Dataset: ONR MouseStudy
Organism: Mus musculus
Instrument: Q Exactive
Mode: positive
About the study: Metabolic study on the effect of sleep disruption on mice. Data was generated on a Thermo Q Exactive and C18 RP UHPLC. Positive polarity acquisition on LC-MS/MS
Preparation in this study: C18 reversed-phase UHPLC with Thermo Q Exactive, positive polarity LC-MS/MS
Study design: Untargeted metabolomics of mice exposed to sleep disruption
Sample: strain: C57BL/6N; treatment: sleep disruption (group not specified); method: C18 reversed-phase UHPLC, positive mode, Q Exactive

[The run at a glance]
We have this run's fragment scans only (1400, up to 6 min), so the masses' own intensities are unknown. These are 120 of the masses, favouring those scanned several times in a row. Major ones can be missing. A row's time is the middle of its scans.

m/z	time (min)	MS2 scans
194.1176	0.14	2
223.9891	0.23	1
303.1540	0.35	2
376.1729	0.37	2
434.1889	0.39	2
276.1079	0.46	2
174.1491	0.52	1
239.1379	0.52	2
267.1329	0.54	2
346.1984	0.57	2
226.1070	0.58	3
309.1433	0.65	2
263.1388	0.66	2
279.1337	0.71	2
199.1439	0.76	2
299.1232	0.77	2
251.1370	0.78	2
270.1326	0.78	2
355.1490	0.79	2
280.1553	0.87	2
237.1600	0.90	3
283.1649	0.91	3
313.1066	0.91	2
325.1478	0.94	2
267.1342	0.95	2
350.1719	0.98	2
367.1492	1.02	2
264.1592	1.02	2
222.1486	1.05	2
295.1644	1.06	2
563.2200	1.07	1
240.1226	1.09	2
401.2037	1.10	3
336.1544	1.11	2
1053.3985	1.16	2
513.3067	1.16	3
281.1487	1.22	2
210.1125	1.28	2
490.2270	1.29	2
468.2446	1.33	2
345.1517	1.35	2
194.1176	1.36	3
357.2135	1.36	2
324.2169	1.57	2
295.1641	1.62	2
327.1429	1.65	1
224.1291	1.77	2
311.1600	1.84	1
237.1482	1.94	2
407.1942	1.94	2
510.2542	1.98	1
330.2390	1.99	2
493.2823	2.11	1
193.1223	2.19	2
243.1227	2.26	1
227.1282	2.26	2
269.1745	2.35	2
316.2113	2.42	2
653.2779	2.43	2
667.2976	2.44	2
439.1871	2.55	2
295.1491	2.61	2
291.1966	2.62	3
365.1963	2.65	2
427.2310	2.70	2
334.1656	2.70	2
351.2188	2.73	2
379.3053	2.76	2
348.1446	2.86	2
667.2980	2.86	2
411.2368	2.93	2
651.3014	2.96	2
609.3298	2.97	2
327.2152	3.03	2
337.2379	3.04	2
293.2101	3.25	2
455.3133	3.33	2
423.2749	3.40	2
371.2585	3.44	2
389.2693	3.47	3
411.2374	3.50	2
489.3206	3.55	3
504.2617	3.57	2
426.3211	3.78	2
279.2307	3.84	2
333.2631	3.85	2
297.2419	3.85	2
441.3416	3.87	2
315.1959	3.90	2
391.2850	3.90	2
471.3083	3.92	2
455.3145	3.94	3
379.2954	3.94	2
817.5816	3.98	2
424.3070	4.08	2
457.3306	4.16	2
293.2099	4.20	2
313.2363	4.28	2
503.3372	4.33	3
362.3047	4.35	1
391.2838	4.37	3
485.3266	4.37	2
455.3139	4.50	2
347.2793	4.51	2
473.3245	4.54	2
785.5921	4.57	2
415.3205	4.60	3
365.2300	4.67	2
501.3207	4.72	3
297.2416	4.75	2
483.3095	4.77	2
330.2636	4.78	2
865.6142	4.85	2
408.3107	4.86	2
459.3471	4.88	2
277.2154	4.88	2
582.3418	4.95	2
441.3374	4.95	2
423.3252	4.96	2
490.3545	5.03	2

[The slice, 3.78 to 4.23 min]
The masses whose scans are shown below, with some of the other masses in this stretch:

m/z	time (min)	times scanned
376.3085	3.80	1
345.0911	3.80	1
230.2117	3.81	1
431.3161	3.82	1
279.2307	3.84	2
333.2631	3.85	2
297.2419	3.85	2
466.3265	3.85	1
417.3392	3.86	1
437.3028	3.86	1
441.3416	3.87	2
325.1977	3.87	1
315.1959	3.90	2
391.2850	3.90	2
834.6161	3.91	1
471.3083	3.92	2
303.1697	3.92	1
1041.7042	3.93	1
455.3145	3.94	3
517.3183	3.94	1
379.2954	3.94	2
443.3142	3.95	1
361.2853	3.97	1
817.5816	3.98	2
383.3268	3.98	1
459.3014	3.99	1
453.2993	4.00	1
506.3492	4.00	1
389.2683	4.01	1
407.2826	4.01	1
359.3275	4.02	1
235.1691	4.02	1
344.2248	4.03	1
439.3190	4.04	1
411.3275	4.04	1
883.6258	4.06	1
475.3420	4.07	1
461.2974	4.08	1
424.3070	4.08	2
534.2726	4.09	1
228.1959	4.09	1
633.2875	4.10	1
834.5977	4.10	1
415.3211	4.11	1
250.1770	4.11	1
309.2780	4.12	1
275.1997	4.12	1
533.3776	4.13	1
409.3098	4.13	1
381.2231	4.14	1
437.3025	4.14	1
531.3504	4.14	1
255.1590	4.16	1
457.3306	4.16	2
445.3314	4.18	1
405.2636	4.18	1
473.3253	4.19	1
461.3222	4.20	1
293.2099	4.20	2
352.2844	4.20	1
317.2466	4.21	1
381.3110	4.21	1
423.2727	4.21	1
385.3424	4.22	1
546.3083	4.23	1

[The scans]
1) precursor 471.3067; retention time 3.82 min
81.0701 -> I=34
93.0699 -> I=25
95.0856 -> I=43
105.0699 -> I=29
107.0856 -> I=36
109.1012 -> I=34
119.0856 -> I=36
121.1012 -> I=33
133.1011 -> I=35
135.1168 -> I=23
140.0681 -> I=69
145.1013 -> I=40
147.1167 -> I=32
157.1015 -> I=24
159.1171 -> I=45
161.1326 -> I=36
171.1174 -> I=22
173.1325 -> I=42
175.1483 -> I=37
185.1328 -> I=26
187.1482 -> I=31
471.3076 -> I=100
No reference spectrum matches. Formula: undetermined. Fragments with one fitting formula: 173.1325 C13H17+, 161.1326 C12H17+, 159.1171 C12H15+, 145.1013 C11H13+, 95.0856 C7H11+.

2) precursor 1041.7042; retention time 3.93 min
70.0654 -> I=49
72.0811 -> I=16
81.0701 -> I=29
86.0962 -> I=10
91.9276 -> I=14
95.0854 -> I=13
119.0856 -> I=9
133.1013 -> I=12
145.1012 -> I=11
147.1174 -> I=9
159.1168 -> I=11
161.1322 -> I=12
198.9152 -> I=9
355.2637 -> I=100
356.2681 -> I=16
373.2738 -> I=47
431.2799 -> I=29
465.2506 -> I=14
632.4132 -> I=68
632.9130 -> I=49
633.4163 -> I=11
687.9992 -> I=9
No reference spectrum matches. Formula: undetermined. Fragments with one fitting formula: 161.1322 C12H17+, 95.0854 C7H11+, 81.0701 C6H9+, 72.0811 C4H10N+, 70.0654 C4H8N+. Possible markers: 70.0654 (proline immonium).

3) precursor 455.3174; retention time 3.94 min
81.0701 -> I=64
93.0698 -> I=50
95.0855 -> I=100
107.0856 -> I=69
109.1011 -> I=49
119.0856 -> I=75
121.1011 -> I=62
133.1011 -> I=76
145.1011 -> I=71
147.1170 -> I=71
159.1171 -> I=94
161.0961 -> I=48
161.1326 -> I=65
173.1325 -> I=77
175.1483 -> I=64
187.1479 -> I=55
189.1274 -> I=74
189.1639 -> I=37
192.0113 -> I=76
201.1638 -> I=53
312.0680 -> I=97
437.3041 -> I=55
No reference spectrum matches. Formula: undetermined. Fragments with one fitting formula: 173.1325 C13H17+, 159.1171 C12H15+, 145.1011 C11H13+, 119.0856 C9H11+, 95.0855 C7H11+.

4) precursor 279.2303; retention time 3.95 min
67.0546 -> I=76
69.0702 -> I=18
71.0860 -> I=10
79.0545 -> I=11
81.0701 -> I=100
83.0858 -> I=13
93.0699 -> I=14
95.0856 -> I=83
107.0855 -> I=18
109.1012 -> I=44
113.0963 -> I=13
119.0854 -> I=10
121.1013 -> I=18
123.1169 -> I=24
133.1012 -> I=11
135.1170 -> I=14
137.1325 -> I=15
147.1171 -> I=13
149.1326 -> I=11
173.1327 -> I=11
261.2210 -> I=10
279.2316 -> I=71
Assigned product ions: 95.0856 C7H11+, 81.0701 C6H9+. Composition C18H31O2+; not identified further.

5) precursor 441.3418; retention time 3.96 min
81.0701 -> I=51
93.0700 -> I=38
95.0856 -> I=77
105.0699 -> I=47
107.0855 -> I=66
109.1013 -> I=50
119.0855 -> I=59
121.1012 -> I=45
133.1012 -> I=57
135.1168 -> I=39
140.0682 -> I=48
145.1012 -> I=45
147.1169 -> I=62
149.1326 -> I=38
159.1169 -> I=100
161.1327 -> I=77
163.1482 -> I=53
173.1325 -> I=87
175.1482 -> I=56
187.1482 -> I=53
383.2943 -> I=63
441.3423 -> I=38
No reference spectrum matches. Formula: undetermined. Fragments with one fitting formula: 173.1325 C13H17+, 161.1327 C12H17+, 159.1169 C12H15+, 107.0855 C8H11+, 95.0856 C7H11+.

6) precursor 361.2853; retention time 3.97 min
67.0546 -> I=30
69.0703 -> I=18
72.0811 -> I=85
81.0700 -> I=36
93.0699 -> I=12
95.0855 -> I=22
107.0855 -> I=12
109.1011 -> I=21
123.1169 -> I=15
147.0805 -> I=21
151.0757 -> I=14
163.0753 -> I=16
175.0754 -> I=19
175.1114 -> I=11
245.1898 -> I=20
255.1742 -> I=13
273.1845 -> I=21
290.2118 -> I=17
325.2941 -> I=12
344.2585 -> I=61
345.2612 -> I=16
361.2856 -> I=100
Ion formula probably C22H37N2O2+.

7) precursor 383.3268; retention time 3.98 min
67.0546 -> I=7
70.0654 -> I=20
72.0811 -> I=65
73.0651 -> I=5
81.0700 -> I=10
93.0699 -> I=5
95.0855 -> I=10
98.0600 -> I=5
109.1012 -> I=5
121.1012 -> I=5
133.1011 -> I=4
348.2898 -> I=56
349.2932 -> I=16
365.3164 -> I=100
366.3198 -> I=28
Peaks explained: 365.3164 C22H41N2O2+, 72.0811 C4H10N+. C22H43N2O3+; most likely C22H42N2O3 as [M+H]+. No structure assigned.

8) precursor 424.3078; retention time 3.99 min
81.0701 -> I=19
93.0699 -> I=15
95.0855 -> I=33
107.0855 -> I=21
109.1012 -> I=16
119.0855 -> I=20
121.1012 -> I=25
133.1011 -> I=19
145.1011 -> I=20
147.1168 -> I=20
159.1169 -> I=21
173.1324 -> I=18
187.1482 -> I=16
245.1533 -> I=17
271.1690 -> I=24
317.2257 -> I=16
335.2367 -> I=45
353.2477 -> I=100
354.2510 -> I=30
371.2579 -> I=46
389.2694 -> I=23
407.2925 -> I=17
Peaks explained: 371.2579 C24H35O3+, 353.2477 C24H33O2+. [M+NH4]+ of C24H38O5; best candidate, uncertain: 7-Ketodeoxycholic acid, CC(CCC(=O)O)C1CCC2C3C(=O)CC4CC(O)CCC4(C)C3CC(O)C12C.
Structure candidates for C24H38O5 [M+NH4]+, most likely first:
- 7-Ketodeoxycholic acid, CC(CCC(=O)O)C1CCC2C3C(=O)CC4CC(O)CCC4(C)C3CC(O)C12C: 57%
- CC(CCC(=O)O)C1CCC2C3C(=O)CC4CC(O)CCC4(C)C3C(O)CC12C: 4%
- other: 39%

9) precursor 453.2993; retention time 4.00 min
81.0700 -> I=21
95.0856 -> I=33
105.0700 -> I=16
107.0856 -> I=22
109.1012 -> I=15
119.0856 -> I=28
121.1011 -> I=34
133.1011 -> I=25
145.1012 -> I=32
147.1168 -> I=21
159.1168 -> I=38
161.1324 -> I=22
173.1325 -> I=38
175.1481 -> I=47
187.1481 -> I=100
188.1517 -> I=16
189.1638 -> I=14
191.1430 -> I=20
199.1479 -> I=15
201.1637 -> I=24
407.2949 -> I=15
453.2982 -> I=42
Fragments: 187.1481 C14H19+, 175.1481 C13H19+, 159.1168 C12H15+. Level 3: related to the [M+H]+ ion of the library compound, CC1(C(=O)O)CCC2(C)CCC3(C)C(=C2C1)CC(=O)C1C2(C)CCC(=O)C(C)(C)C2CCC13C, with -CH4 (-16.0313 Da). 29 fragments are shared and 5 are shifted. That gives C29H40O4 ([M+H]+). Treat the relationship as a lead only.

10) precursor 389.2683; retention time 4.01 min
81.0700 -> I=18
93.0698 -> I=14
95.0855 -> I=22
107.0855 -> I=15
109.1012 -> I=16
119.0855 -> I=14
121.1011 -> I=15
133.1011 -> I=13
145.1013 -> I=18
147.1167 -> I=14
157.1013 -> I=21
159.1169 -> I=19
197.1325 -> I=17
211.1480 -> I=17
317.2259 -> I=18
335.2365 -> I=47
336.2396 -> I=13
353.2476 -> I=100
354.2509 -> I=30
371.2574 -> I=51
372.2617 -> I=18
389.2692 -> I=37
Elutes with scan 8, and together they fit one molecule, C24H38O5, as [M+NH4]+ there and [M+H-H2O]+ here. That would make the ion C24H37O4+.

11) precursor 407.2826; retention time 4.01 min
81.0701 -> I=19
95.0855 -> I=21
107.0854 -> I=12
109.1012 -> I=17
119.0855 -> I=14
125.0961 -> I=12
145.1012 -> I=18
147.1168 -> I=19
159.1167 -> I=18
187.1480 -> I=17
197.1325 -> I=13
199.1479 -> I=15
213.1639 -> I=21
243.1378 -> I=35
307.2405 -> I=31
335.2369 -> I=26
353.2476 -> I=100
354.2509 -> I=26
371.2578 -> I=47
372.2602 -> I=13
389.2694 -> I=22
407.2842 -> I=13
Comes out with scan 8, and the two masses fit one molecule, C24H38O5, as [M+NH4]+ there and [M+H]+ here. Without that clue: Assigned ions: 371.2578 C24H35O3+, 353.2476 C24H33O2+, 307.2405 C23H31+. [M+H]+ of C24H38O5, probably 3-alpha-7-beta-12-keto, CC(CCC(=O)O)C1CCC2C3C(O)CC4CC(O)CCC4(C)C3CC(=O)C12C.
Structure candidates for C24H38O5 [M+H]+, most likely first:
- 3-alpha-7-beta-12-keto, CC(CCC(=O)O)C1CCC2C3C(O)CC4CC(O)CCC4(C)C3CC(=O)C12C: 72%
- other: 28%

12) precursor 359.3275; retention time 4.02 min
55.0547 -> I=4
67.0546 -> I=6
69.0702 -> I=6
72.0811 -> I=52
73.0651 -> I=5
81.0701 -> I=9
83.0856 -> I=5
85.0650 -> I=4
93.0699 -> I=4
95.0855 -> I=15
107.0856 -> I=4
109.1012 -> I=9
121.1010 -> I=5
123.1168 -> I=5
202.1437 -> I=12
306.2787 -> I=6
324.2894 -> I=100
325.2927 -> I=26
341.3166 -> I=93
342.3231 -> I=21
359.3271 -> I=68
Peaks explained: 341.3166 C20H41N2O2+, 324.2894 C20H38NO2+, 95.0855 C7H11+, 72.0811 C4H10N+. C20H43N2O3+; most likely C20H42N2O3 as [M+H]+. No structure assigned.
Structure candidates for C20H42N2O3 [M+H]+, most likely first:
- NCCCCNC(=O)CCCCCCCCC(O)CCCCCCO (in silico): 9%
- NCCCCNC(=O)CCCCCCCC(O)CCCCCCCO (in silico): 7%
- other: 84%

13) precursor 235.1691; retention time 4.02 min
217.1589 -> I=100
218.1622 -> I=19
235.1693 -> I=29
Composition C15H23O2+; not identified further.

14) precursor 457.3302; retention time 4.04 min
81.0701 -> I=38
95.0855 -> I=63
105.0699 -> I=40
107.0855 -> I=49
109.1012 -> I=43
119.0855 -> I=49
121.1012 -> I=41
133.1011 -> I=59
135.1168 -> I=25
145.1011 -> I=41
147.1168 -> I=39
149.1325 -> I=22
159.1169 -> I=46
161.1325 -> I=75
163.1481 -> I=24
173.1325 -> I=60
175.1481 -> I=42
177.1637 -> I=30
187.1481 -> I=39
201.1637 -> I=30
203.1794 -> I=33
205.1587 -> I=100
Fragment formulas: 205.1587 C14H21O+, 161.1325 C12H17+, 95.0855 C7H11+. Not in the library, but it fragments like 3-Hydroxy-11-ursen-28,13-olide (CC1CCC23CCC4(C)C5(C)CCC6C(C)(C)C(O)CCC6(C)C5C=CC4(OC2=O)C3C1C) offset by +1.9793 = +O -CH2. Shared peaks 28, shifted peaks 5. Formula C29H44O4, [M+H]+. Treat the relationship as a lead only.

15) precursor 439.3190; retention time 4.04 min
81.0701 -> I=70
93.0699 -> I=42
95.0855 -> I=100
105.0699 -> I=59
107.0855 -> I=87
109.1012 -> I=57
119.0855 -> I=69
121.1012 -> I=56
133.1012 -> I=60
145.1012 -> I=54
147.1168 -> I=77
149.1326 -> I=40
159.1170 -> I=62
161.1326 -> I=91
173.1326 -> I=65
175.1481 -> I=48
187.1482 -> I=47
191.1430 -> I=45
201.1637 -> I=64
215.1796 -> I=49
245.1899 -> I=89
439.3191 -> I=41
Assigned product ions: 161.1326 C12H17+, 147.1168 C11H15+, 107.0855 C8H11+, 95.0855 C7H11+. Level 3: related to the [M+H-H2O]+ ion of a known compound, CC(=CCCC(C)C1CCC2(C)C3=CCC4C(C)(C)C(=O)CCC4(C)C3CCC12C)C(=O)O, with +O -CH2 (+1.9793 Da). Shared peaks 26, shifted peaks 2. Ion formula C29H43O3+. The formula is firmer than the structure.

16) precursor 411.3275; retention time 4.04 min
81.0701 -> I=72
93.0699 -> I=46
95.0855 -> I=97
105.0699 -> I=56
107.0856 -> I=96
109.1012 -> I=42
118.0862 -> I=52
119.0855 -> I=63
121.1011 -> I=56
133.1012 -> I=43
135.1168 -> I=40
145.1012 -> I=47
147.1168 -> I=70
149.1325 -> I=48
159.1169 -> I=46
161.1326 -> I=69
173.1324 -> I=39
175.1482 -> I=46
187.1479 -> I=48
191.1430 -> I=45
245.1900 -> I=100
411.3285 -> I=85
Fragment formulas: 245.1900 C17H25O+, 107.0856 C8H11+, 95.0855 C7H11+. Composition C28H43O2+; not identified further.

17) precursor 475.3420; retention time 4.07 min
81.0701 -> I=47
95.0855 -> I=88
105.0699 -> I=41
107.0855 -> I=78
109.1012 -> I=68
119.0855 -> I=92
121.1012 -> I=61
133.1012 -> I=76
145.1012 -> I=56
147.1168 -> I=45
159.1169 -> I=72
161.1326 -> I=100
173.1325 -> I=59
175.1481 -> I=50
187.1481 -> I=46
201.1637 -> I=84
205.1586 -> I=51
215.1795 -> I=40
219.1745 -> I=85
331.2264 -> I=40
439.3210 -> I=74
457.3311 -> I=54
Assigned product ions: 219.1745 C15H23O+, 201.1637 C15H21+, 161.1326 C12H17+, 119.0855 C9H11+, 107.0855 C8H11+, 95.0855 C7H11+. Composition C29H47O5+; not identified further.

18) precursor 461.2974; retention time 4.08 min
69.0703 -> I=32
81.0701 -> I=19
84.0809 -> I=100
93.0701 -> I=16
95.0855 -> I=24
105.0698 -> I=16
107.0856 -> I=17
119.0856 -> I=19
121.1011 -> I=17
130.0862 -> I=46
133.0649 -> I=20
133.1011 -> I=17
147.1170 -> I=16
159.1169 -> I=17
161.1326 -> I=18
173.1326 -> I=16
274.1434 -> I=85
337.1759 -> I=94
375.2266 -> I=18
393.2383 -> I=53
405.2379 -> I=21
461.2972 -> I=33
Assigned ions: 393.2383 C21H33N2O5+, 337.1759 C17H25N2O5+, 274.1434 C16H20NO3+, 130.0862 C6H12NO2+, 84.0809 C5H10N+, 69.0703 C5H9+. Composition C26H41N2O5+; not identified further.

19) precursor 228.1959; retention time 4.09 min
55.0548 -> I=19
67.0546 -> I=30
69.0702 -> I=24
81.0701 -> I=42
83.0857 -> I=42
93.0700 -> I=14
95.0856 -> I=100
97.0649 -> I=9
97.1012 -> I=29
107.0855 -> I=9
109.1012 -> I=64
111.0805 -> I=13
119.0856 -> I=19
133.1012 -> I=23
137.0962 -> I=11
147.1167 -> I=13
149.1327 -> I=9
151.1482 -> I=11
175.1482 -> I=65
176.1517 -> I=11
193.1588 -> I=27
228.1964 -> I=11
Composition C13H26NO2+; not identified further.

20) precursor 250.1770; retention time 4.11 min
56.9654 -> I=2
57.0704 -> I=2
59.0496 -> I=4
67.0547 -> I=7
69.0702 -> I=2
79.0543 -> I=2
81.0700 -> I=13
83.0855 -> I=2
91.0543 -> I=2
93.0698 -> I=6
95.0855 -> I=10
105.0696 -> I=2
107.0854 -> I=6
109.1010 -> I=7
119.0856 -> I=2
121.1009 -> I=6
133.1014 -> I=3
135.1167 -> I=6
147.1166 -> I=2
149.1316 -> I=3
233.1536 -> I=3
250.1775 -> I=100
[M+Na]+ of C13H25NO2; a weak lead is 13-aminotridec-8-enoic acid, NCCCCC=CCCCCCCC(=O)O or something close to it. Likely class: Fatty Acyls. This ion alone may not settle the call.

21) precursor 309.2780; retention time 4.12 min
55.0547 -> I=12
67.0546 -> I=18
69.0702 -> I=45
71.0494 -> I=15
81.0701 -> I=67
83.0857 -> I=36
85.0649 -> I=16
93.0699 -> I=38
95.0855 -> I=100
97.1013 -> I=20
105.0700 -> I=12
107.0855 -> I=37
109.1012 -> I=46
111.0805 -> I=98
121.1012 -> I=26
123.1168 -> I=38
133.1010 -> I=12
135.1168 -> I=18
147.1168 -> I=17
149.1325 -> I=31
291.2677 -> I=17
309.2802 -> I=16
Fragment formulas: 111.0805 C7H11O+, 95.0855 C7H11+. Composition C20H37O2+; not identified further. Likely class: Fatty Acyls.

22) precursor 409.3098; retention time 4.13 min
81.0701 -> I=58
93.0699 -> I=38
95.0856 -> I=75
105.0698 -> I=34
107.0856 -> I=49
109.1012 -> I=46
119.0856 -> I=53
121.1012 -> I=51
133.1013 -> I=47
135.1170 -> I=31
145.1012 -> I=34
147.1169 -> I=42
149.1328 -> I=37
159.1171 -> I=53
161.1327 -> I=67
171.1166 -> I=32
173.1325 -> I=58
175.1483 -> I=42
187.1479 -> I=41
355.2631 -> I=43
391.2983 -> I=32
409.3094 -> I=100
Assigned product ions: 161.1327 C12H17+, 95.0856 C7H11+. Composition C28H41O2+; not identified further.

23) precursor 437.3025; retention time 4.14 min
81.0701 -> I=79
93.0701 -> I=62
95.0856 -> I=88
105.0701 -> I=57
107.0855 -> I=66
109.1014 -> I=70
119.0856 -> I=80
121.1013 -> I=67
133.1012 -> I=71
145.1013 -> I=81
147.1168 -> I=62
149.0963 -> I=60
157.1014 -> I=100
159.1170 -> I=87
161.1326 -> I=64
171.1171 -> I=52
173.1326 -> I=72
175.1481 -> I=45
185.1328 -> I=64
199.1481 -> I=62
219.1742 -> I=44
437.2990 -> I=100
Assigned ions: 159.1170 C12H15+, 157.1014 C12H13+, 145.1013 C11H13+, 119.0856 C9H11+, 95.0856 C7H11+, 81.0701 C6H9+. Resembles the [M+H-H2O]+ spectrum of enoxolone (CC1(C(=O)O)CCC2(C)CCC3(C)C(=CC(=O)C4C5(C)CCC(O)C(C)(C)C5CCC43C)C2C1, m/z 453.3363); the precursor differs by -CH4. (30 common, 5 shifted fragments) Ion formula C29H41O3+. The scaffold is a hypothesis.

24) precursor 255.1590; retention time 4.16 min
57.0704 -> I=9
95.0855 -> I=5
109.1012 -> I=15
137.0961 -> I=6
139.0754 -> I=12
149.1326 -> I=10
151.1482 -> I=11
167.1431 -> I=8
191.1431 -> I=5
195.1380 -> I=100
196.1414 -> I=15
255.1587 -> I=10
Assigned product ions: 195.1380 C12H19O2+, 151.1482 C11H19+, 139.0754 C8H11O2+, 109.1012 C8H13+. C14H23O4+; most likely C14H22O4 as [M+H]+. No structure assigned.

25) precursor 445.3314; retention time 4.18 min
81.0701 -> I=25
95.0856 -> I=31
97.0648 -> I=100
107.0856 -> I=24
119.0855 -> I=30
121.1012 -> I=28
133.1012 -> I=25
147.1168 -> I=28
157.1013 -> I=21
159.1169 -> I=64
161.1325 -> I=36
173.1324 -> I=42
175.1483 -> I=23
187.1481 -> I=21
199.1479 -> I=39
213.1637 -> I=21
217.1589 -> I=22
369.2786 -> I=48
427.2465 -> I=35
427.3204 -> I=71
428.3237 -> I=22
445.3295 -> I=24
Peaks explained: 427.3204 C28H43O3+, 369.2786 C25H37O2+, 159.1169 C12H15+, 97.0648 C6H9O+. C28H45O4+; most likely C28H44O4 as [M+H]+. No structure assigned.

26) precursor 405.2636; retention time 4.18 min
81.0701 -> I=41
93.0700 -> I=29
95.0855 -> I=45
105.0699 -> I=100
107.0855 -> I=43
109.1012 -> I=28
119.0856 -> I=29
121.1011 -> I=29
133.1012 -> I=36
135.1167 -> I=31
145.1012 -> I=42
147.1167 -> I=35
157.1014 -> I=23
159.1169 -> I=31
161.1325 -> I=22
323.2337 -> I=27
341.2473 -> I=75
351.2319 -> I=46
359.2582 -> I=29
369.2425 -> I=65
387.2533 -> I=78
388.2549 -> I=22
Fragment formulas: 387.2533 C24H35O4+, 341.2473 C23H33O2+, 105.0699 C8H9+. Composition C24H37O5+; not identified further. Likely class: Steroids and steroid derivatives.

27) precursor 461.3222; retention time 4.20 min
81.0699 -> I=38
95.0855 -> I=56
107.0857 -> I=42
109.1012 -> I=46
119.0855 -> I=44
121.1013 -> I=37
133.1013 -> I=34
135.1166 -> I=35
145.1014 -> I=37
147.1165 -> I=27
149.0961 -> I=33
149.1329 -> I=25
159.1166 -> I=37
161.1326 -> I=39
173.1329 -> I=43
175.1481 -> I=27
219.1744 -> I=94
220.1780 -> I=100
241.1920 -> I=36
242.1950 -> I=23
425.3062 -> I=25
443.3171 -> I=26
Ion formula probably C28H45O5+. A better scan would help confirm this.

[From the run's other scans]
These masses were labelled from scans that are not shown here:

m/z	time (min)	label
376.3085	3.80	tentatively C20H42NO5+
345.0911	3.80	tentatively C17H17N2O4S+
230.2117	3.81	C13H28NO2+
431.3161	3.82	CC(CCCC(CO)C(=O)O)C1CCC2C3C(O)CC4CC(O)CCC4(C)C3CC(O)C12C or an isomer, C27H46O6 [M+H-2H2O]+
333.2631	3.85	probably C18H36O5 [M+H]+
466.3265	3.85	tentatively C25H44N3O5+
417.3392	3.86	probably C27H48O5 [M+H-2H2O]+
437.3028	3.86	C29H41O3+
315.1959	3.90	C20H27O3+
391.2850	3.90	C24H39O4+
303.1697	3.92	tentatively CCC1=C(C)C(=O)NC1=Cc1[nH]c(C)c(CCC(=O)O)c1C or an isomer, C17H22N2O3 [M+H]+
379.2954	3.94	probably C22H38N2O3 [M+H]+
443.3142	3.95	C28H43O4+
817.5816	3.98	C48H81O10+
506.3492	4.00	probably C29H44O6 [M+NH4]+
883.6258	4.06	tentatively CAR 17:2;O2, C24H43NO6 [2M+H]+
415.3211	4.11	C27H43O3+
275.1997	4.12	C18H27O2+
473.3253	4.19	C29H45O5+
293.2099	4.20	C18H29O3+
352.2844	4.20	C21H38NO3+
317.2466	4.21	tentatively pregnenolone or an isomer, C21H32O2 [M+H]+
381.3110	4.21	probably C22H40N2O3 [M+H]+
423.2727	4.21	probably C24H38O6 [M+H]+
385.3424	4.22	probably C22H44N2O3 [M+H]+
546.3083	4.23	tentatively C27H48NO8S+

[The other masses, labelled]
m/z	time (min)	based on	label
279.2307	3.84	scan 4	C18H31O2+
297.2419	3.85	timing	probably [M+H-2H2O]+ of the molecule that gives 333.2631 (C18H36O5)
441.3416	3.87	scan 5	not assigned
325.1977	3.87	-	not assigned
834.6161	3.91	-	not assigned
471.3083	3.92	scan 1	not assigned
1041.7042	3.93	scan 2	not assigned
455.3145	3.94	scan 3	not assigned
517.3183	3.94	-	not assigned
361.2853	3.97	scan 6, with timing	probably [M+H-H2O]+ of the molecule that gives 379.2954 (C22H38N2O3)
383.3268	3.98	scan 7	probably C22H42N2O3 [M+H]+
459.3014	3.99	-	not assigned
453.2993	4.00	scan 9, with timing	probably [M+H-2H2O]+ of the molecule that gives 506.3492 (C29H44O6)
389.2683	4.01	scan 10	C24H37O4+
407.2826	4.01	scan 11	likely 3-alpha-7-beta-12-keto, C24H38O5 [M+H]+
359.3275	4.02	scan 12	probably C20H42N2O3 [M+H]+
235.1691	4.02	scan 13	C15H23O2+
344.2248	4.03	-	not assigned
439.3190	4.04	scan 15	C29H43O3+
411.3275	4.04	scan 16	C28H43O2+
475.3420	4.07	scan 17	C29H47O5+
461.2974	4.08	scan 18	C26H41N2O5+
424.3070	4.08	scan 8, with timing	tentatively 7-Ketodeoxycholic acid, C24H38O5 [M+NH4]+, though it may just be [M+NH4]+ of the molecule that gives 407.2826 (likely 3-alpha-7-beta-12-keto)
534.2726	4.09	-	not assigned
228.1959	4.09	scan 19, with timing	probably [M+H]+ of the molecule that gives 250.1770 (tentatively 13-aminotridec-8-enoic acid or an isomer)
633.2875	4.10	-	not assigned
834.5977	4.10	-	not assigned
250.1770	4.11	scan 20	tentatively 13-aminotridec-8-enoic acid or an isomer, C13H25NO2 [M+Na]+
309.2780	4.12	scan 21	C20H37O2+
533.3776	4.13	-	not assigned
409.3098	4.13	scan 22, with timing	probably [M+H-2H2O]+ of the molecule that gives 445.3314 (C28H44O4)
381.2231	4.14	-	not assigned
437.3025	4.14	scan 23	C29H41O3+
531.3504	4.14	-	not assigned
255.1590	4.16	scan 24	probably C14H22O4 [M+H]+
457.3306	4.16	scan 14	probably C29H44O4 [M+H]+
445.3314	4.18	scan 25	probably C28H44O4 [M+H]+
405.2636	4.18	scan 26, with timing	probably [M+H-H2O]+ of the molecule that gives 423.2727 (C24H38O6)
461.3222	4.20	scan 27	tentatively C28H45O5+

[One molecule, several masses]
- At 3.85 min, 2 masses probably come from one molecule, C18H36O5: 333.2631 [M+H]+ and 297.2419 [M+H-2H2O]+.
- At 3.94 min, 2 masses probably come from one molecule, C22H38N2O3: 379.2954 [M+H]+ and 361.2853 [M+H-H2O]+.
- At 4.00 min, 2 masses probably come from one molecule, C29H44O6: 506.3492 [M+NH4]+ and 453.2993 [M+H-2H2O]+.
- At 4.11 min, 2 masses probably come from one molecule, tentatively 13-aminotridec-8-enoic acid or an isomer (C13H25NO2): 250.1770 [M+Na]+ and 228.1959 [M+H]+.
- At 4.18 min, 2 masses probably come from one molecule, C28H44O4: 445.3314 [M+H]+ and 409.3098 [M+H-2H2O]+.
- At 4.21 min, 2 masses probably come from one molecule, C24H38O6: 423.2727 [M+H]+ and 405.2636 [M+H-H2O]+.